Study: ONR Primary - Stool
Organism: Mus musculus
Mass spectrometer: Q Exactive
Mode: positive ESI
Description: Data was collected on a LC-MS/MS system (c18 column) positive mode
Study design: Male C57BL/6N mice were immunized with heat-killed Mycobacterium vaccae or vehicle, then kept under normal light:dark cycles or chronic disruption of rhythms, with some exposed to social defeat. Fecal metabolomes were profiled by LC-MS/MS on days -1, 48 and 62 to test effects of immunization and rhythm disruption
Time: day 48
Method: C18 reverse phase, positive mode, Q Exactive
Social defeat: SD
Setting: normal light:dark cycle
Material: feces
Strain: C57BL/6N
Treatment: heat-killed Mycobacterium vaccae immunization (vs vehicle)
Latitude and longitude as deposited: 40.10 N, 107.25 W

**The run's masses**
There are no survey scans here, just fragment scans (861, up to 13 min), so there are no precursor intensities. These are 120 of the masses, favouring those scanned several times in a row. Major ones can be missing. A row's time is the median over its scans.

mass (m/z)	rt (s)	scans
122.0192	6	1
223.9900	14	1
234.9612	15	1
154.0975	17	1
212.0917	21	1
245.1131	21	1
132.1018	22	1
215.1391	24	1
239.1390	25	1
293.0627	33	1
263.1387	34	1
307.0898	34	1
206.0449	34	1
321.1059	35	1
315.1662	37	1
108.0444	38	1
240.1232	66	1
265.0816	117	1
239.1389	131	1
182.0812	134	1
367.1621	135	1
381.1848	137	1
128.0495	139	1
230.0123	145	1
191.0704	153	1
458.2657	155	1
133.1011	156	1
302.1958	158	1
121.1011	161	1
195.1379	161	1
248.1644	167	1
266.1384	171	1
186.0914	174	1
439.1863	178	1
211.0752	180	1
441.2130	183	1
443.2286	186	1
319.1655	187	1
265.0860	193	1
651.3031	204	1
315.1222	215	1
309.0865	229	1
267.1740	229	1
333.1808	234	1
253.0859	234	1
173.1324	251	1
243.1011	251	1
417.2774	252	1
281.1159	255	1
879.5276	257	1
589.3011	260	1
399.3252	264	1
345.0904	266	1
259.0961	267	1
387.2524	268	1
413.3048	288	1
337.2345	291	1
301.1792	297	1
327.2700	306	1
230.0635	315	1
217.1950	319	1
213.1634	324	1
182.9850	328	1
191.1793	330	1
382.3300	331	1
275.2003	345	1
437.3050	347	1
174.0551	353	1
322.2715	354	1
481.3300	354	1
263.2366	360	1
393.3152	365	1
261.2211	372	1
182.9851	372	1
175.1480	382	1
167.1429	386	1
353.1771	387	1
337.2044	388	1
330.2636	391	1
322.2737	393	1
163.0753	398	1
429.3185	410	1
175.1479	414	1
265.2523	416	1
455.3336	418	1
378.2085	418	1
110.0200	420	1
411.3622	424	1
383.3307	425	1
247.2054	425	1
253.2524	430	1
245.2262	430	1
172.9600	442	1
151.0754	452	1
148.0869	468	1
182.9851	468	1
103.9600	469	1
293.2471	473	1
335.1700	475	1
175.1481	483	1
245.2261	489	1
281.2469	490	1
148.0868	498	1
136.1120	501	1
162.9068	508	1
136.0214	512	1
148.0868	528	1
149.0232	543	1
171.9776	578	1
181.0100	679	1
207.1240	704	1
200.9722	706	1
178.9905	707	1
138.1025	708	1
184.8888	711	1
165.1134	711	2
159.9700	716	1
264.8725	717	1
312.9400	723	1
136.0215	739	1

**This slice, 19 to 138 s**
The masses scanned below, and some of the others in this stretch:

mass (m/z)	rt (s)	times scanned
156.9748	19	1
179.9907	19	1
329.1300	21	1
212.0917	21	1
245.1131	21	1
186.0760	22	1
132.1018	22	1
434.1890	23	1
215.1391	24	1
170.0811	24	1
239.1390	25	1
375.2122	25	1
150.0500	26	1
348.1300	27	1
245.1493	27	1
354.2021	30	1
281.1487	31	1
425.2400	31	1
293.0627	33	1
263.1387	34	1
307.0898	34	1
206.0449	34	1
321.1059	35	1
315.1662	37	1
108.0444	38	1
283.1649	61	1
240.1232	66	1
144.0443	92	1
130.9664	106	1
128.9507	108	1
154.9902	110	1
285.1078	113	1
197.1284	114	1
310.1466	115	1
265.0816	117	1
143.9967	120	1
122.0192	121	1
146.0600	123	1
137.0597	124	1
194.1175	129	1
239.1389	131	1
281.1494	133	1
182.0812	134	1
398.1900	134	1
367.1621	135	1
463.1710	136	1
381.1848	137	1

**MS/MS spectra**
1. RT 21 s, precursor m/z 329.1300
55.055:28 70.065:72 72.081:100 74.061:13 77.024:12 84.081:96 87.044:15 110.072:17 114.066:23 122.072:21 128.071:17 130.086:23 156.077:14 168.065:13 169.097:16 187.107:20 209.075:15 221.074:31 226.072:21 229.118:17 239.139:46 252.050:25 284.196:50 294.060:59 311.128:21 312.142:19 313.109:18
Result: Small ions: 169.097 C8H13N2O2+, 128.071 C6H10NO2+, 122.072 C6H8N3+, 114.066 C4H8N3O+, 87.044 C4H7O2+, 84.081 C5H10N+, 77.024 C2H5O3+, 74.061 C3H8NO+, 72.081 C4H10N+, 70.065 C4H8N+, 55.055 C4H7+.

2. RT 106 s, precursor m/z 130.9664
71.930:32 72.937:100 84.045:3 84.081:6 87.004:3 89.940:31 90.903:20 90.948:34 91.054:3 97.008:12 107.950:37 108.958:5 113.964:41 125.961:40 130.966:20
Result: Reads as inorganic or metal-containing ion.

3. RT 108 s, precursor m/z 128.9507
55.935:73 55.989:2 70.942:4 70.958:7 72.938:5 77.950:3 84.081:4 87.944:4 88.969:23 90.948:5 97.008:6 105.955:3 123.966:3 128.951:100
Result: Reads as inorganic or metal-containing ion.

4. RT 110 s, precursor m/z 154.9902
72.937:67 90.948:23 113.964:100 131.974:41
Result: Reads as inorganic or metal-containing ion.

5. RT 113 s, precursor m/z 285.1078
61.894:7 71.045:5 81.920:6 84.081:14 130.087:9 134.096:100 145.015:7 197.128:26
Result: Candidate ion formulas, none certain: C12H17N2O6+, score 0.75. If right, neutral C12H16N2O6, [M+H]+. If C12H17N2O6+: assigned product ions: 197.128 C10H17N2O2+, 134.096 C9H12N+, 130.087 C6H12NO2+, 84.081 C5H10N+.

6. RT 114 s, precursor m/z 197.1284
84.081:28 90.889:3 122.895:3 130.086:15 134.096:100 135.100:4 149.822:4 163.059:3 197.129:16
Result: Likely alpha-Amino-1H-pyrrole-1-hexanoic acid, NC(CCCCn1cccc1)C(=O)O (C10H16N2O2, [M+H]+). Likely class: Carboxylic acids and derivatives.
Chance of each structure for C10H16N2O2 [M+H]+: alpha-Amino-1H-pyrrole-1-hexanoic acid, NC(CCCCn1cccc1)C(=O)O 71%; none of these 29%
Annotated peaks: m/z 84.081 C5H10N+; m/z 130.086 C6H12NO2+; m/z 134.096 C9H12N+; m/z 197.129 C10H17N2O2+ precursor

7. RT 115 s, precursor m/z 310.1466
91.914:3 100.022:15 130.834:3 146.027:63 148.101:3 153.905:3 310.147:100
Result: Ion formula probably C16H24NO3S+. A better scan would help confirm this.
Annotated peaks: m/z 100.022 C4H6NS+; m/z 146.027 C5H8NO2S+; m/z 310.147 C16H24NO3S+ precursor

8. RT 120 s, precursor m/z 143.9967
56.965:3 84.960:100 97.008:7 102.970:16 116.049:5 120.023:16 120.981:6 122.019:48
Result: Reads as inorganic or metal-containing ion. A better scan would help confirm this.

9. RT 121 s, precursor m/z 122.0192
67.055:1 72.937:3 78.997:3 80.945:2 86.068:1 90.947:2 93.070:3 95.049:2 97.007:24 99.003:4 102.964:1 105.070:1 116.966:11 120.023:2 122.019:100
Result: Not annotated.

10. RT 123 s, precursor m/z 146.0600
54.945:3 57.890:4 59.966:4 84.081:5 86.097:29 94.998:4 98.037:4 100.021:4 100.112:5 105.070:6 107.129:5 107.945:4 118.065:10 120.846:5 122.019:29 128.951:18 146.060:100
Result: Ion formula probably C9H8NO+.

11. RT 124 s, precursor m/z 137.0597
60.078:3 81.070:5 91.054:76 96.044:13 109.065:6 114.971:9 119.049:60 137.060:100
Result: Tentatively Phenylacetic acid, O=C(O)Cc1ccccc1 (C8H8O2, [M+H]+).
Chance of each structure for C8H8O2 [M+H]+: Phenylacetic acid, O=C(O)Cc1ccccc1 62%; 2'-Hydroxyacetophenone, CC(=O)c1ccccc1O 3%; none of these 35%
Annotated peaks: m/z 81.070 C6H9+; m/z 91.054 C7H7+; m/z 109.065 C7H9O+; m/z 119.049 C8H7O+; m/z 137.060 C8H9O2+ precursor

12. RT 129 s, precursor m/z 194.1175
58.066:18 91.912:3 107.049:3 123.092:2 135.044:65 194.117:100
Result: Tentatively (4-carboxyphenyl)methyl-trimethylazanium, C[N+](C)(C)Cc1ccc(C(=O)O)cc1 (C11H16NO2, [M]+).
Chance of each structure for C11H16NO2 [M]+: (4-carboxyphenyl)methyl-trimethylazanium, C[N+](C)(C)Cc1ccc(C(=O)O)cc1 58%; (3-carboxyphenyl)methyl-trimethylazanium, C[N+](C)(C)Cc1cccc(C(=O)O)c1 6%; none of these 36%
Annotated peaks: m/z 58.066 C3H8N+; m/z 107.049 C7H7O+; m/z 135.044 C8H7O2+; m/z 194.117 C11H16NO2+ precursor

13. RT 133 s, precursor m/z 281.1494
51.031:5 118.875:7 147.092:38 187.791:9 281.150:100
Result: Ion formula probably C14H21N2O4+. A better scan would help confirm this.
Annotated peaks: m/z 147.092 C9H11N2+; m/z 281.150 C14H21N2O4+ precursor

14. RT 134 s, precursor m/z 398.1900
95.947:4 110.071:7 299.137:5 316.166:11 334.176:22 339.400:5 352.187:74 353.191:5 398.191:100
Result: Ion formula probably C18H28N3O7+.
Annotated peaks: m/z 110.071 C5H8N3+; m/z 316.166 C17H22N3O3+; m/z 334.176 C17H24N3O4+; m/z 352.187 C17H26N3O5+; m/z 398.191 C18H28N3O7+ precursor

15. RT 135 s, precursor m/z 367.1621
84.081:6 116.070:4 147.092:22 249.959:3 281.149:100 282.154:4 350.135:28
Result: Small ions: 147.092 C9H11N2+, 84.081 C5H10N+. Candidate ion formulas, none certain: C16H23N4O6+, score 0.29.

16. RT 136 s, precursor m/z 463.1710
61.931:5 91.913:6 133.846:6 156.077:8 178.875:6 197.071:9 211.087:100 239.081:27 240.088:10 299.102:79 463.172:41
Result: Candidate ion formulas, none certain: C22H27N2O9+, score 0.66. If right, neutral C22H26N2O9, [M+H]+. If C22H27N2O9+: peaks explained: 299.102 C16H15N2O4+, 240.088 C11H14NO5+, 239.081 C14H11N2O2+, 211.087 C13H11N2O+, 197.071 C12H9N2O+.

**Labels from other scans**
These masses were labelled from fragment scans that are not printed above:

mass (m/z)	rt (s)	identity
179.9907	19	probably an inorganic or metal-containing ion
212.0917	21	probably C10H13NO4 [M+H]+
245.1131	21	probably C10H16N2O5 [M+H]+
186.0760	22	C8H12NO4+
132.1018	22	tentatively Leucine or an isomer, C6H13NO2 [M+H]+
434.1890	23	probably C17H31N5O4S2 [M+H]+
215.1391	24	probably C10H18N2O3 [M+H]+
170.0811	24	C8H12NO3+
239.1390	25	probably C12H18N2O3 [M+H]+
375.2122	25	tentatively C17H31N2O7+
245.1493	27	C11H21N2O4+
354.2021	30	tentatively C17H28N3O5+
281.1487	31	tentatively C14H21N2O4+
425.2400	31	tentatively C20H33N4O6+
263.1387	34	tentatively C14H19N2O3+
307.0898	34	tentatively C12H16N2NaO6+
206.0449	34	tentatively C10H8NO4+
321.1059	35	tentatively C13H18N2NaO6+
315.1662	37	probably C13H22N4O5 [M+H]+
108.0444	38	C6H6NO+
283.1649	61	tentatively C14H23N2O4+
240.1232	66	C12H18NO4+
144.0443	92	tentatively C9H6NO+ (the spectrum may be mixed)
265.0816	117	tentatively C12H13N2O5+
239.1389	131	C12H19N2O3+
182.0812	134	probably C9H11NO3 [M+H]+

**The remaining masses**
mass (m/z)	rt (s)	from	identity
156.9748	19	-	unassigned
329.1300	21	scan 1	unassigned
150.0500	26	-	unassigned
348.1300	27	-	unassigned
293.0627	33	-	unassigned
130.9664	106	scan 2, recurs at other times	probably an inorganic or metal-containing ion (perhaps background, or a peak's tail)
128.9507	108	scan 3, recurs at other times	probably an inorganic or metal-containing ion (perhaps background, or a peak's tail)
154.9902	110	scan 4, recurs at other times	probably an inorganic or metal-containing ion (perhaps background, or a peak's tail)
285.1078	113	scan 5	unassigned
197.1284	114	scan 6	likely alpha-Amino-1H-pyrrole-1-hexanoic acid, C10H16N2O2 [M+H]+
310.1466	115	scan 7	tentatively C16H24NO3S+
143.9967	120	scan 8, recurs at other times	probably an inorganic or metal-containing ion (perhaps background, or a peak's tail)
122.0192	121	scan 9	unassigned
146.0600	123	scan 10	tentatively C9H8NO+
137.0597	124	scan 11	tentatively Phenylacetic acid, C8H8O2 [M+H]+
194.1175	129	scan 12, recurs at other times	tentatively (4-carboxyphenyl)methyl-trimethylazanium, C11H16NO2 [M]+, usually a lab contaminant (perhaps background, or a peak's tail)
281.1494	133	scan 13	tentatively C14H21N2O4+
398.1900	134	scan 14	tentatively C18H28N3O7+
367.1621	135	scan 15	unassigned
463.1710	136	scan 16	unassigned
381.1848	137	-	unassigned